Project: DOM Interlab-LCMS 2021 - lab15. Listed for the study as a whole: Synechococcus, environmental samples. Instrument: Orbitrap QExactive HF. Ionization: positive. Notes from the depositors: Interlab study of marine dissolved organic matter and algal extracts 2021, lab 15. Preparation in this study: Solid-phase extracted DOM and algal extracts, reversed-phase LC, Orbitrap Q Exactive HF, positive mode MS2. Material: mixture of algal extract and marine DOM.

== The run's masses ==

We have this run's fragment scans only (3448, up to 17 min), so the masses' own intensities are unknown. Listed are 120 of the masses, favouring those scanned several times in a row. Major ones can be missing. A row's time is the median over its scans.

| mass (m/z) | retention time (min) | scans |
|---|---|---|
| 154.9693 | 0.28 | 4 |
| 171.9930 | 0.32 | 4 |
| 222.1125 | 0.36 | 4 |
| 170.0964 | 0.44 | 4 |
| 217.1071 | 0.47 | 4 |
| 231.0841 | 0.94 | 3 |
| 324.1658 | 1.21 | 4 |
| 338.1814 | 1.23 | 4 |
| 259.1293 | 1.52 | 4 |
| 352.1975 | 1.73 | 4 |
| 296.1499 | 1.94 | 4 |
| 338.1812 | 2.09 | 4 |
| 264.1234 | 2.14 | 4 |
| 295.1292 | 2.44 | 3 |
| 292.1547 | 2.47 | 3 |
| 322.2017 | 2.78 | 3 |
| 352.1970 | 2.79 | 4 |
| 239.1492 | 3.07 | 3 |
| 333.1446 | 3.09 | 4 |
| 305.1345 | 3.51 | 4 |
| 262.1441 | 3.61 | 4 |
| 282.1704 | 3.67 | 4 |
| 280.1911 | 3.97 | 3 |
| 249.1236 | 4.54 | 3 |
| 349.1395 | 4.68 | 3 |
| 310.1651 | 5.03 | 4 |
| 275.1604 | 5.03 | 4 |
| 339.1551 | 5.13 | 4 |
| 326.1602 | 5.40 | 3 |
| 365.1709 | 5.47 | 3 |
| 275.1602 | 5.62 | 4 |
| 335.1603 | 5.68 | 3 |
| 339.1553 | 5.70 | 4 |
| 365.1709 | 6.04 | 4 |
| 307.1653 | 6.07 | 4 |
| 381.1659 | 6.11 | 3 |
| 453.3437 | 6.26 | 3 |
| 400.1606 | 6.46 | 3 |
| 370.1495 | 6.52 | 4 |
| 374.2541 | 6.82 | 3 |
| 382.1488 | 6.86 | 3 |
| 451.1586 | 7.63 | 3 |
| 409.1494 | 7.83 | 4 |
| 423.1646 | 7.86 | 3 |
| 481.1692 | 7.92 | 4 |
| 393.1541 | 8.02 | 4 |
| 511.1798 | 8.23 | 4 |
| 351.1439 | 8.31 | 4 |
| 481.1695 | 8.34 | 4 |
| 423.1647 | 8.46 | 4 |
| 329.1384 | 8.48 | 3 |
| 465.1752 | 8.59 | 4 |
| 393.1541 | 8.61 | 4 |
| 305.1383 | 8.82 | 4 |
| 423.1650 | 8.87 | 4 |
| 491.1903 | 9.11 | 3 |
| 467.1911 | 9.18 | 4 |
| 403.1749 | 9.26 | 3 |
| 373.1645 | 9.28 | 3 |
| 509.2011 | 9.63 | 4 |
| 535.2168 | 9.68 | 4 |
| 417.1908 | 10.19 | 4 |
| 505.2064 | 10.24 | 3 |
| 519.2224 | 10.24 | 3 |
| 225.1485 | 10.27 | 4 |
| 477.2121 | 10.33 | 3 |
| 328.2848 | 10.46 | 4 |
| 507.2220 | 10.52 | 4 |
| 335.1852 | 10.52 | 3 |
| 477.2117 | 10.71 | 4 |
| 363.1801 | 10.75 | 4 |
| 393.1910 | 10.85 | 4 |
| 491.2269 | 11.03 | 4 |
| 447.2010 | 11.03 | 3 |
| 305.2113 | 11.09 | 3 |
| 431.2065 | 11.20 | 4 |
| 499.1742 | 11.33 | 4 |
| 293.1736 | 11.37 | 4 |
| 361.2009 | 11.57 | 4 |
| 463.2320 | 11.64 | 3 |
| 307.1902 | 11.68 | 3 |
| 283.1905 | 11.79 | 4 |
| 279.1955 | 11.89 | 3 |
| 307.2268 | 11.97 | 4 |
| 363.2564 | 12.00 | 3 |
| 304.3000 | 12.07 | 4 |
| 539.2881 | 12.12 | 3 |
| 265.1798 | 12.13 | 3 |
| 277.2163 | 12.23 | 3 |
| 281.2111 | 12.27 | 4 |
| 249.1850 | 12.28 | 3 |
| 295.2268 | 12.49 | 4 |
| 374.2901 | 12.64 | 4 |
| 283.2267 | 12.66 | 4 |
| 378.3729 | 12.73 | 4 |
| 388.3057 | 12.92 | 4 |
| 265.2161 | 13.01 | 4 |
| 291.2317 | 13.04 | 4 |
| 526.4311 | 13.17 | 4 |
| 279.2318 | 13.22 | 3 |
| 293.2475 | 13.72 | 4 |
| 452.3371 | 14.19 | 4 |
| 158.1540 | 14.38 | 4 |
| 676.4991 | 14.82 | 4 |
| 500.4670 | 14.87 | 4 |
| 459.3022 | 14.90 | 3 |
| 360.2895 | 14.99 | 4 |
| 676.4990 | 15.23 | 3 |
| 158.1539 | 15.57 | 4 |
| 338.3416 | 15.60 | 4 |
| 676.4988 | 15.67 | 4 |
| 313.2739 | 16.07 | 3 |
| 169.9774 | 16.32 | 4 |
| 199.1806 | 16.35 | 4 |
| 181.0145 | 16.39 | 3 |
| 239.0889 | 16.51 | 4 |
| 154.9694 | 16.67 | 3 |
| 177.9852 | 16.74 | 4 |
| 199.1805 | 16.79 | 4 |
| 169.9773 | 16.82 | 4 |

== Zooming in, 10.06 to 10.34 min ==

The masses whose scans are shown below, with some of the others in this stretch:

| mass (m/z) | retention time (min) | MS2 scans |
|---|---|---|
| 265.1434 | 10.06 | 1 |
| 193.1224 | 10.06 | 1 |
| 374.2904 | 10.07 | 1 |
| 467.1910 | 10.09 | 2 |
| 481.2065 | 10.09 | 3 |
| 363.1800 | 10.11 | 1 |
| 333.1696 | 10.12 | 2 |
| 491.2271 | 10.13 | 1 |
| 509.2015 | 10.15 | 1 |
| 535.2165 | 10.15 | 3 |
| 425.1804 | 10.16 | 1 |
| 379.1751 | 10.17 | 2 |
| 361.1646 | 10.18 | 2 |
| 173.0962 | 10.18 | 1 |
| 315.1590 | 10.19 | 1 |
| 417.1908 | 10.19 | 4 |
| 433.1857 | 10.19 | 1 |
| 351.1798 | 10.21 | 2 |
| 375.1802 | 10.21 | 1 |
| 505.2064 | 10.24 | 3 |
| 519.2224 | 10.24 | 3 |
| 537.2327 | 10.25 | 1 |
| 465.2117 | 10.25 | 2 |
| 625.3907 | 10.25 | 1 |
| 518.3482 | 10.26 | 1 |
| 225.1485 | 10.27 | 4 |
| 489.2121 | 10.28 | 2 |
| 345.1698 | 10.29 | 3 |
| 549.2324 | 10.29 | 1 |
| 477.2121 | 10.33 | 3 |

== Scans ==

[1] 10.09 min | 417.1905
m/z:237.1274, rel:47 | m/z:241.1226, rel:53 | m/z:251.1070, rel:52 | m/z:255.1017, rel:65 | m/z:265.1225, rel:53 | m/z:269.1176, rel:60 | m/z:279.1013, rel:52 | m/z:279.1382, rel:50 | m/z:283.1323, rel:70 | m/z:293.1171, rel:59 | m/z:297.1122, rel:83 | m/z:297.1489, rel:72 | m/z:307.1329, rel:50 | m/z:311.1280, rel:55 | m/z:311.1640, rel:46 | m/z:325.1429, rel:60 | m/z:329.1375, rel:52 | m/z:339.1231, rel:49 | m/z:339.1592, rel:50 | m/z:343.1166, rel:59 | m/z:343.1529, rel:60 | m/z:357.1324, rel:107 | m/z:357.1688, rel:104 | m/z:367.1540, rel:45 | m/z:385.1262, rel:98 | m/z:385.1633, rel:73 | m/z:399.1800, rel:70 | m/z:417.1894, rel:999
C23H29O7+; most likely C23H28O7 as [M+H]+. No structure assigned.
Fragment ions:
  417.1894 precursor
  399.1800 C23H27O6+
  367.1540 C22H23O5+
  339.1592 C21H23O4+
  339.1231 C20H19O5+
  325.1429 C20H21O4+
  311.1640 C20H23O3+
  311.1280 C19H19O4+
  307.1329 C20H19O3+
  297.1489 C19H21O3+
  297.1122 C18H17O4+
  283.1323 C18H19O3+
  279.1382 C19H19O2+
  269.1176 C17H17O3+
  265.1225 C18H17O2+
  255.1017 C16H15O3+
  251.1070 C17H15O2+
  241.1226 C16H17O2+
  237.1274 C17H17O+

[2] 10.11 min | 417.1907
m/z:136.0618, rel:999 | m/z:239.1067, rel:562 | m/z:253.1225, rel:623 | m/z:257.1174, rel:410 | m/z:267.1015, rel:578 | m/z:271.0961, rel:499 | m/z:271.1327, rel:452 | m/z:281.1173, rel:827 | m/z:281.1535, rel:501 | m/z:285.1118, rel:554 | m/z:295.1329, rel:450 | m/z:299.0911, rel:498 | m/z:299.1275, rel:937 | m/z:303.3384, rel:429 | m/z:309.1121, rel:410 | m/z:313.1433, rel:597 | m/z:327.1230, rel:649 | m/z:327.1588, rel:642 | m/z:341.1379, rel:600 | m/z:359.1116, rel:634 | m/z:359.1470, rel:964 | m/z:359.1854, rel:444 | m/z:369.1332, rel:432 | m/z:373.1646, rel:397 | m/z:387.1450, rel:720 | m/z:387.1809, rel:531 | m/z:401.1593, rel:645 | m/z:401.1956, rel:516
C23H29O7+; most likely C23H28O7 as [M+H]+. No structure assigned.
Fragment ions:
  401.1593 C22H25O7+
  387.1809 C22H27O6+
  387.1450 C21H23O7+
  373.1646 C21H25O6+
  369.1332 C21H21O6+
  359.1854 C21H27O5+
  341.1379 C20H21O5+
  327.1588 C20H23O4+
  327.1230 C19H19O5+
  313.1433 C19H21O4+
  299.1275 C18H19O4+
  299.0911 C17H15O5+
  295.1329 C19H19O3+
  285.1118 C17H17O4+
  281.1535 C19H21O2+
  281.1173 C18H17O3+
  271.1327 C17H19O3+
  271.0961 C16H15O4+
  267.1015 C17H15O3+
  257.1174 C16H17O3+
  253.1225 C17H17O2+
  239.1067 C16H15O2+

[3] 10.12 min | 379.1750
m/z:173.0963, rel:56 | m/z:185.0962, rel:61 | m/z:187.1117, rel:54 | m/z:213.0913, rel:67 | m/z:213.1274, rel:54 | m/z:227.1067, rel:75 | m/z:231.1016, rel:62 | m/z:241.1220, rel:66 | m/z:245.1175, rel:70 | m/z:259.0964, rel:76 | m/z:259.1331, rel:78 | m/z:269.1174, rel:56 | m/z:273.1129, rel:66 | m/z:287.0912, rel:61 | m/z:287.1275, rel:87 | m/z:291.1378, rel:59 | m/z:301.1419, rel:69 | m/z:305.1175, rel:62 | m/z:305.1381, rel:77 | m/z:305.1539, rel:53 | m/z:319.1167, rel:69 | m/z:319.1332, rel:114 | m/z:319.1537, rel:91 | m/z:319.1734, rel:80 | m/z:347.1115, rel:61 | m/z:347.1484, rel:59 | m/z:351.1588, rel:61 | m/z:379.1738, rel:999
C20H27O7+; most likely C20H26O7 as [M+H]+. No structure assigned.
Fragment ions:
  379.1738 precursor
  347.1484 C19H23O6+
  319.1537 C18H23O5+
  305.1381 C17H21O5+
  287.1275 C17H19O4+
  273.1129 C16H17O4+
  269.1174 C17H17O3+
  259.1331 C16H19O3+
  259.0964 C15H15O4+
  245.1175 C15H17O3+
  241.1220 C16H17O2+
  231.1016 C14H15O3+
  227.1067 C15H15O2+
  213.1274 C15H17O+
  213.0913 C14H13O2+
  187.1117 C13H15O+
  185.0962 C13H13O+
  173.0963 C12H13O+

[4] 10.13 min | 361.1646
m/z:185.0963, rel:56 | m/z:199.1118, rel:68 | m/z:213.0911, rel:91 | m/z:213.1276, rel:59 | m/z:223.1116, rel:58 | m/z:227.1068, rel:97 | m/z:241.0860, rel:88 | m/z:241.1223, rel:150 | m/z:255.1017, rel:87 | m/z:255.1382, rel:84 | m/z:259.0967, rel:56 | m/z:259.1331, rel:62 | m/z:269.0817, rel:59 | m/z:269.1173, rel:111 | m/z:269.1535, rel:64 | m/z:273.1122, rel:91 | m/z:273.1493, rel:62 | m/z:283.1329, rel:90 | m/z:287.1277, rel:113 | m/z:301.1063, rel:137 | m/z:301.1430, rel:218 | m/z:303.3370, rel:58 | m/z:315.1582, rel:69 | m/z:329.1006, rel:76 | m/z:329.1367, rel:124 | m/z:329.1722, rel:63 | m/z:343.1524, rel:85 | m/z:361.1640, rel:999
C20H25O6+; most likely C20H24O6 as [M+H]+. No structure assigned.
Fragment ions:
  361.1640 precursor
  301.1430 C18H21O4+
  287.1277 C17H19O4+
  283.1329 C18H19O3+
  273.1493 C17H21O3+
  273.1122 C16H17O4+
  269.1535 C18H21O2+
  269.1173 C17H17O3+
  259.1331 C16H19O3+
  259.0967 C15H15O4+
  255.1382 C17H19O2+
  255.1017 C16H15O3+
  241.1223 C16H17O2+
  241.0860 C15H13O3+
  227.1068 C15H15O2+
  223.1116 C16H15O+
  213.1276 C15H17O+
  213.0911 C14H13O2+
  199.1118 C14H15O+
  185.0963 C13H13O+

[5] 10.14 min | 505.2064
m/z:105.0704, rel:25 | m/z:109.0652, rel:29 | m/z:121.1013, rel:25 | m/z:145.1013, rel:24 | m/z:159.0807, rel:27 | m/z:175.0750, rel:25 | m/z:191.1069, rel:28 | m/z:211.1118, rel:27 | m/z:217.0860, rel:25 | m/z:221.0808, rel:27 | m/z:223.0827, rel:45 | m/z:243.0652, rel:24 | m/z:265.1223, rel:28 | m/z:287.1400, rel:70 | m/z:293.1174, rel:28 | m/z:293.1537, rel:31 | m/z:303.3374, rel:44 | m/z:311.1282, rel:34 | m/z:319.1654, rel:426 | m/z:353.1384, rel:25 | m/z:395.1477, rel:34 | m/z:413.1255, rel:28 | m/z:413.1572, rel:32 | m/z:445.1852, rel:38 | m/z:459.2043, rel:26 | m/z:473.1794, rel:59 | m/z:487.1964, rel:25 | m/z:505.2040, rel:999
By mass alone: 145.1013 C11H13+, 121.1013 C9H13+, 109.0652 C7H9O+, 105.0704 C8H9+.

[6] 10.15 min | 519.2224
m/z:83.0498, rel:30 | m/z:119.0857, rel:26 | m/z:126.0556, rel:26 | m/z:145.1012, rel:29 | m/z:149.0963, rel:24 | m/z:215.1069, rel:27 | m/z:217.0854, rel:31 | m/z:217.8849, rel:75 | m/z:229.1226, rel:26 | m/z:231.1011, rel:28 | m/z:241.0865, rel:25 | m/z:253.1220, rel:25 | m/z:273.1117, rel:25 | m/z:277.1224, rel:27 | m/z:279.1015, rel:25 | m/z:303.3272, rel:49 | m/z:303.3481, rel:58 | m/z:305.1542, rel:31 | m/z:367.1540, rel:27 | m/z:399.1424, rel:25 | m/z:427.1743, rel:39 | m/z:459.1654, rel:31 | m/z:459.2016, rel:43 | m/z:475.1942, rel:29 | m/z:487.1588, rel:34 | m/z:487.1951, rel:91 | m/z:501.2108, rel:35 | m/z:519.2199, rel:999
Losses from the precursor: C2H4O2 to 459.2016. By mass alone: 149.0963 C10H13O+, 145.1012 C11H13+, 126.0556 C6H8NO2+, 119.0857 C9H11+, 83.0498 C5H7O+.

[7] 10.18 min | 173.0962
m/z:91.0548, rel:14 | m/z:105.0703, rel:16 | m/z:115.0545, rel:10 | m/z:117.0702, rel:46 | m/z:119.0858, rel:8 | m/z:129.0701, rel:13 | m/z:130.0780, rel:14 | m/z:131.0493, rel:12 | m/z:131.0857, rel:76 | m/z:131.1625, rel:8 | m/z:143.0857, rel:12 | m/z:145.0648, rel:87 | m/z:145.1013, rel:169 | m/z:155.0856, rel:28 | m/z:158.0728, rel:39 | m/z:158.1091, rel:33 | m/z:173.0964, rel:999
Composition C12H13O+; not identified further.
Fragment ions:
  173.0964 precursor
  158.0728 C11H10O+•
  155.0856 C12H11+
  145.1013 C11H13+
  145.0648 C10H9O+
  143.0857 C11H11+
  131.0857 C10H11+
  131.0493 C9H7O+
  129.0701 C10H9+
  119.0858 C9H11+
  117.0702 C9H9+
  115.0545 C9H7+
  105.0703 C8H9+
  91.0548 C7H7+

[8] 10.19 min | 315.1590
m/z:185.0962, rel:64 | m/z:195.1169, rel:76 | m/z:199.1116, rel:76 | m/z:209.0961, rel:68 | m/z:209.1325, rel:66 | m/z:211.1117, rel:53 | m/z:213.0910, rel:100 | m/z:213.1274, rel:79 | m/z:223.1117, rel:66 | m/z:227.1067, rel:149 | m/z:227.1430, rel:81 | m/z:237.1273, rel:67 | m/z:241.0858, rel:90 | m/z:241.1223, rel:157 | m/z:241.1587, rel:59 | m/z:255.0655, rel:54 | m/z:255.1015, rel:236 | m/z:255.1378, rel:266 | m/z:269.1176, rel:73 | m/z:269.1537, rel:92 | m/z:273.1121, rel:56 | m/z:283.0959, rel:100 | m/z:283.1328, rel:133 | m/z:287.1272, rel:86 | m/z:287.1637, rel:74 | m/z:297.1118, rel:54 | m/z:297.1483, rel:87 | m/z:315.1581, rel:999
Composition C19H23O4+; not identified further. Possibly formed in the source.
Fragment ions:
  315.1581 precursor
  297.1483 C19H21O3+
  287.1637 C18H23O3+
  287.1272 C17H19O4+
  283.1328 C18H19O3+
  273.1121 C16H17O4+
  269.1537 C18H21O2+
  269.1176 C17H17O3+
  255.1378 C17H19O2+
  255.1015 C16H15O3+
  241.1587 C17H21O+
  241.1223 C16H17O2+
  241.0858 C15H13O3+
  237.1273 C17H17O+
  227.1430 C16H19O+
  227.1067 C15H15O2+
  223.1117 C16H15O+
  213.1274 C15H17O+
  213.0910 C14H13O2+
  211.1117 C15H15O+
  209.1325 C16H17+
  209.0961 C15H13O+
  199.1116 C14H15O+
  195.1169 C15H15+
  185.0962 C13H13O+

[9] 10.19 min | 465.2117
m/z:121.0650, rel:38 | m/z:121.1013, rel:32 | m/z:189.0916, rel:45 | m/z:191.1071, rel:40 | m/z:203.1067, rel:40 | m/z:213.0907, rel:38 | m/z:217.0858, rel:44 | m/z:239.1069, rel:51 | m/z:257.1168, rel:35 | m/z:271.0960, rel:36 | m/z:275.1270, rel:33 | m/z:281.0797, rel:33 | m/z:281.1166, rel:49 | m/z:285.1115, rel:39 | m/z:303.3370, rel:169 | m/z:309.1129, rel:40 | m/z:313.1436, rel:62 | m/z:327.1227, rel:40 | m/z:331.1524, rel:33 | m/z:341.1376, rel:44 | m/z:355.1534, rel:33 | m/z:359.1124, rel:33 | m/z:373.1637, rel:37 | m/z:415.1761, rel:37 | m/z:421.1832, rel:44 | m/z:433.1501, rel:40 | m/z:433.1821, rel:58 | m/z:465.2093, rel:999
By mass alone: 121.1013 C9H13+, 121.0650 C8H9O+.

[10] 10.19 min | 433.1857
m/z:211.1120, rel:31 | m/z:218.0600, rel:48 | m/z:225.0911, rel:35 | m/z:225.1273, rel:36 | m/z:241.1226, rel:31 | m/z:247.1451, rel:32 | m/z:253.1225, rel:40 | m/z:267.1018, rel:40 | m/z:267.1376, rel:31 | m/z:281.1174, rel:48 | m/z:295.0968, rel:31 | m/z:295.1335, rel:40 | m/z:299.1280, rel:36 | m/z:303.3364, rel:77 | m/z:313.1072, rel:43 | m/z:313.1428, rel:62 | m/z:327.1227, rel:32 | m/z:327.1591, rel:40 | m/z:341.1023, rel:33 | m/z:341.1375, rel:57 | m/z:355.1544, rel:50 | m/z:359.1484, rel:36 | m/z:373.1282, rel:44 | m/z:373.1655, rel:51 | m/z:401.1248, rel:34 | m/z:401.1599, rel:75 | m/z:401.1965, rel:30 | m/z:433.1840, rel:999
C23H29O8+; most likely C23H28O8 as [M+H]+. No structure assigned.
Fragment ions:
  433.1840 precursor
  401.1599 C22H25O7+
  373.1655 C21H25O6+
  373.1282 C20H21O7+
  359.1484 C20H23O6+
  355.1544 C21H23O5+
  327.1591 C20H23O4+
  327.1227 C19H19O5+
  313.1428 C19H21O4+
  313.1072 C18H17O5+
  299.1280 C18H19O4+
  295.1335 C19H19O3+
  281.1174 C18H17O3+
  267.1376 C18H19O2+
  267.1018 C17H15O3+
  253.1225 C17H17O2+
  241.1226 C16H17O2+
  225.1273 C16H17O+
  225.0911 C15H13O2+
  211.1120 C15H15O+
Ranked candidates for C23H28O8 [M+H]+:
  Salvinorin A, COC(=O)C1CC(OC(C)=O)C(=O)C2C1(C)CCC1C(=O)OC(c3ccoc3)CC12C (0.45)
  COCC1OC(=O)C2=COC3C(=O)C4C5CCC(=O)C5(C)CC(OC(C)=O)C4C1(C)C23 (0.10)
  C=C(C)C1CCC2=CC(CC(C)(O)C(OC(C)=O)c3cc(C(=O)OC)c(o3)C1)OC2=O (0.03)
  not listed (0.42)

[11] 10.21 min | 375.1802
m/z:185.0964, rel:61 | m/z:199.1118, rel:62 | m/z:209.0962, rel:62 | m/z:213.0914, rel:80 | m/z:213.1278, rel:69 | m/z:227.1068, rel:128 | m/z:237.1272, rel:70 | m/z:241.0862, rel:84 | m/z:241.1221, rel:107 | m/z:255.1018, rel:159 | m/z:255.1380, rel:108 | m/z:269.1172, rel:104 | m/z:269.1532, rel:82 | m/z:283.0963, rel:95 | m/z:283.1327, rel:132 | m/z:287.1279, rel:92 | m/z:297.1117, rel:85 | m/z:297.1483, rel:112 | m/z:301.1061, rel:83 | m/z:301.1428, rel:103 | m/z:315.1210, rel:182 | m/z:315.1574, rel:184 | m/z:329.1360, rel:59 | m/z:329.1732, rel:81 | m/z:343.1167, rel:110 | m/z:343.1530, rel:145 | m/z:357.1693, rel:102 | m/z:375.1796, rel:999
C21H27O6+; most likely C21H26O6 as [M+H]+. No structure assigned.
Fragment ions:
  375.1796 precursor
  357.1693 C21H25O5+
  297.1483 C19H21O3+
  297.1117 C18H17O4+
  287.1279 C17H19O4+
  283.1327 C18H19O3+
  269.1532 C18H21O2+
  269.1172 C17H17O3+
  255.1380 C17H19O2+
  255.1018 C16H15O3+
  241.1221 C16H17O2+
  241.0862 C15H13O3+
  237.1272 C17H17O+
  227.1068 C15H15O2+
  213.1278 C15H17O+
  213.0914 C14H13O2+
  209.0962 C15H13O+
  199.1118 C14H15O+
  185.0964 C13H13O+

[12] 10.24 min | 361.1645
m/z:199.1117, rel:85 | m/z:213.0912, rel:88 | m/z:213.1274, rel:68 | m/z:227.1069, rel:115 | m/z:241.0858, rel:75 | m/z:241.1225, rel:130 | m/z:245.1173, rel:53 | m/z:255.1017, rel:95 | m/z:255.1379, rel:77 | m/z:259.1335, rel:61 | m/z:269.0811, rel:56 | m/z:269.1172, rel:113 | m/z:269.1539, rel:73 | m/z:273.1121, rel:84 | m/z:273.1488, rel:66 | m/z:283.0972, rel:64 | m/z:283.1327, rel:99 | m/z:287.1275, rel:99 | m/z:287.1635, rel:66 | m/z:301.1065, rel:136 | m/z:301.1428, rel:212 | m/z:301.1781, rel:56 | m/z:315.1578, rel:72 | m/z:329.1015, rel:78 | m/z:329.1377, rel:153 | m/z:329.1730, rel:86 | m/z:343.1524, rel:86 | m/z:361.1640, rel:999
Composition C20H25O6+; not identified further.
Fragment ions:
  361.1640 precursor
  329.1377 C19H21O5+
  301.1428 C18H21O4+
  301.1065 C17H17O5+
  287.1275 C17H19O4+
  283.1327 C18H19O3+
  283.0972 C17H15O4+
  273.1488 C17H21O3+
  273.1121 C16H17O4+
  269.1539 C18H21O2+
  269.1172 C17H17O3+
  259.1335 C16H19O3+
  255.1379 C17H19O2+
  255.1017 C16H15O3+
  245.1173 C15H17O3+
  241.1225 C16H17O2+
  241.0858 C15H13O3+
  227.1069 C15H15O2+
  213.1274 C15H17O+
  213.0912 C14H13O2+
  199.1117 C14H15O+

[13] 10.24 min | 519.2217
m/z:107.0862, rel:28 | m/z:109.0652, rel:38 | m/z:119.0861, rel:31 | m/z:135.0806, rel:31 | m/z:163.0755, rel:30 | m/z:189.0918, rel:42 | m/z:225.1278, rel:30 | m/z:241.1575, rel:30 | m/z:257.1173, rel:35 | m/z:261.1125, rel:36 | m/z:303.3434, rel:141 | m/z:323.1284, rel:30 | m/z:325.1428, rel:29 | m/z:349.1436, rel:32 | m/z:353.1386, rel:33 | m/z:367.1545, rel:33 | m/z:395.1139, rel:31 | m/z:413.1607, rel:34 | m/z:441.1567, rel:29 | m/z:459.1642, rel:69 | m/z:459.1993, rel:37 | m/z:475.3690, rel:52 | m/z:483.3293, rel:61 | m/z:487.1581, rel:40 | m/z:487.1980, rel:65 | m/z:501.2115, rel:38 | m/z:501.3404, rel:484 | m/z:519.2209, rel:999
Tentative composition C27H35O10+. This scan alone may not settle the call.

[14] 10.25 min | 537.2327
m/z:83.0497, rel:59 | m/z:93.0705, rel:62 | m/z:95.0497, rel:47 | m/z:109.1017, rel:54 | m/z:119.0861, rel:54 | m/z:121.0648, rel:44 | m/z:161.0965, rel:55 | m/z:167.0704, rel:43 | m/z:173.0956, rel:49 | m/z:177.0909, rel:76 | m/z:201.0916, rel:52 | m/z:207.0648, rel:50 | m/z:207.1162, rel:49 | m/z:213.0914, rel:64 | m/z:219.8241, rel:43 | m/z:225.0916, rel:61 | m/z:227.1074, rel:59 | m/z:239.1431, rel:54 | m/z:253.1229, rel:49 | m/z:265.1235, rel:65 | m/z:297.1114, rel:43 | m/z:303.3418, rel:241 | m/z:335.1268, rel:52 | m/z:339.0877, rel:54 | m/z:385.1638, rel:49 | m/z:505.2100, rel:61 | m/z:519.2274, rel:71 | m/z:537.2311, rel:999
Tentative composition C27H37O11+.
Fragment ions:
  537.2311 precursor
  385.1638 C22H25O6+
  265.1235 C18H17O2+
  253.1229 C17H17O2+
  239.1431 C17H19O+
  227.1074 C15H15O2+
  225.0916 C15H13O2+
  213.0914 C14H13O2+
  207.0648 C11H11O4+
  201.0916 C13H13O2+
  177.0909 C11H13O2+
  173.0956 C12H13O+
  167.0704 C9H11O3+
  161.0965 C11H13O+
  121.0648 C8H9O+
  119.0861 C9H11+
  109.1017 C8H13+
  95.0497 C6H7O+
  93.0705 C7H9+
  83.0497 C5H7O+

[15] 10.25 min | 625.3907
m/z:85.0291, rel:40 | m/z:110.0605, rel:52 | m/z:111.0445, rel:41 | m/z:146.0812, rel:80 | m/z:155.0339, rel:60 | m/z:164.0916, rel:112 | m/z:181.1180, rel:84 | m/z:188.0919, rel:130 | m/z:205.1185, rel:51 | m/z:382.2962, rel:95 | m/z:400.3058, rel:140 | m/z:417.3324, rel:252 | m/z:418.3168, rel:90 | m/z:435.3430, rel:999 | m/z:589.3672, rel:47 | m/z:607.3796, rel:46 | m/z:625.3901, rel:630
Tentative formulas, best first: C29H57N2O12+ 0.39. By mass alone: 146.0812 C6H12NO3+, 110.0605 C6H8NO+.

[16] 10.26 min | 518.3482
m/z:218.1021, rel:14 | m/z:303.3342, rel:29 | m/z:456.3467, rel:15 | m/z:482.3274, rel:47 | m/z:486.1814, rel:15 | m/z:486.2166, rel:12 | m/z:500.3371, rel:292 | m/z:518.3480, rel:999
Tentative composition C30H48NO6+.
Fragment ions:
  518.3480 precursor
  500.3371 C30H46NO5+
  482.3274 C30H44NO4+
  456.3467 C29H46NO3+
  218.1021 C9H16NO5+

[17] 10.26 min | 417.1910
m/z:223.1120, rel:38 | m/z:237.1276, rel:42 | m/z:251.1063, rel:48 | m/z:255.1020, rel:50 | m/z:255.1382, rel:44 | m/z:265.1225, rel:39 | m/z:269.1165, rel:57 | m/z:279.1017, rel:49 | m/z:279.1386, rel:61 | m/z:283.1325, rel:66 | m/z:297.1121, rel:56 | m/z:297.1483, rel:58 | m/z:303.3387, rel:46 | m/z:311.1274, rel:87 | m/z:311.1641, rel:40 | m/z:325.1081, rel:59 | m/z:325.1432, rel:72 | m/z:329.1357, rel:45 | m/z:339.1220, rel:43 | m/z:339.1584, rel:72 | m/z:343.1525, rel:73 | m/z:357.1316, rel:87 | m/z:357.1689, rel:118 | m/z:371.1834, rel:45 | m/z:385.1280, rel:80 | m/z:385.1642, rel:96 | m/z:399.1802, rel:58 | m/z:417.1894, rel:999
C23H29O7+; most likely C23H28O7 as [M+H]+. No structure assigned.
Fragment ions:
  417.1894 precursor
  399.1802 C23H27O6+
  385.1642 C22H25O6+
  339.1584 C21H23O4+
  339.1220 C20H19O5+
  325.1432 C20H21O4+
  311.1641 C20H23O3+
  311.1274 C19H19O4+
  297.1483 C19H21O3+
  297.1121 C18H17O4+
  283.1325 C18H19O3+
  279.1386 C19H19O2+
  265.1225 C18H17O2+
  255.1382 C17H19O2+
  255.1020 C16H15O3+
  251.1063 C17H15O2+
  237.1276 C17H17O+
  223.1120 C16H15O+

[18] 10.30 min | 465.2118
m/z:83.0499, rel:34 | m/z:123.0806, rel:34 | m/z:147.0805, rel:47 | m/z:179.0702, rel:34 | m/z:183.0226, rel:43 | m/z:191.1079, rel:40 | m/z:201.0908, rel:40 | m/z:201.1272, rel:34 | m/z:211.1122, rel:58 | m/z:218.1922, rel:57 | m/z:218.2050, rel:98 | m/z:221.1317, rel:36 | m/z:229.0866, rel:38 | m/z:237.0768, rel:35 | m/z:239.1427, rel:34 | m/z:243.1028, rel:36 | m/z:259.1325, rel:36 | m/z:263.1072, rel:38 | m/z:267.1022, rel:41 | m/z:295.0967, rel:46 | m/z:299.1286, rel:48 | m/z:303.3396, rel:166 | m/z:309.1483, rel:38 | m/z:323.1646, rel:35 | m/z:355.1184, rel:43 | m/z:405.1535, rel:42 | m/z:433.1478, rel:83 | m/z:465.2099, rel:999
By mass alone: 123.0806 C8H11O+, 83.0499 C5H7O+.

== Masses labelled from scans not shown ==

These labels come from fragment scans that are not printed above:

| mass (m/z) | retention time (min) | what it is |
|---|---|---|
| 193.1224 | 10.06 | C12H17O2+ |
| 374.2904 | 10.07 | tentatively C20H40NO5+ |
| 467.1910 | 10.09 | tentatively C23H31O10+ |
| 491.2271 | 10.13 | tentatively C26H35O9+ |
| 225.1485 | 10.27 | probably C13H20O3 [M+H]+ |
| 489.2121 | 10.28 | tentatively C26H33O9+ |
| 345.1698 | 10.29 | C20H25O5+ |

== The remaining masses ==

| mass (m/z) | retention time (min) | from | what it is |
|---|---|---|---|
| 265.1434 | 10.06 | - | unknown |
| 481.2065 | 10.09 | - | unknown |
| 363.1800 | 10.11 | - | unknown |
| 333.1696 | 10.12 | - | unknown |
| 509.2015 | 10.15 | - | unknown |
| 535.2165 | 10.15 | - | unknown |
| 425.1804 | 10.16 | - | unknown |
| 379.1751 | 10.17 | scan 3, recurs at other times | probably C20H26O7 [M+H]+ (perhaps background, or a peak's tail) |
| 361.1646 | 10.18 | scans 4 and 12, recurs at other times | probably C20H24O6 [M+H]+ (perhaps background, or a peak's tail) |
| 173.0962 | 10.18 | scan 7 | C12H13O+ |
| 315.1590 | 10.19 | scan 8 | C19H23O4+ |
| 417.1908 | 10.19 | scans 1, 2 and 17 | probably C23H28O7 [M+H]+ |
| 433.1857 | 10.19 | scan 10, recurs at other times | probably C23H28O8 [M+H]+ (perhaps background, or a peak's tail) |
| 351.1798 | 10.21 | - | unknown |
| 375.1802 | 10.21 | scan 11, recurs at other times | probably C21H26O6 [M+H]+ (perhaps background, or a peak's tail) |
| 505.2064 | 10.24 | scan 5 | unknown |
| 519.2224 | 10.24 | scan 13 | tentatively C27H35O10+ |
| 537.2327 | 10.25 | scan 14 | tentatively C27H37O11+ |
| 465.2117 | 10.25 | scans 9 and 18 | unknown |
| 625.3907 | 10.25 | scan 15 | unknown |
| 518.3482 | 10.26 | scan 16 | tentatively C30H48NO6+ |
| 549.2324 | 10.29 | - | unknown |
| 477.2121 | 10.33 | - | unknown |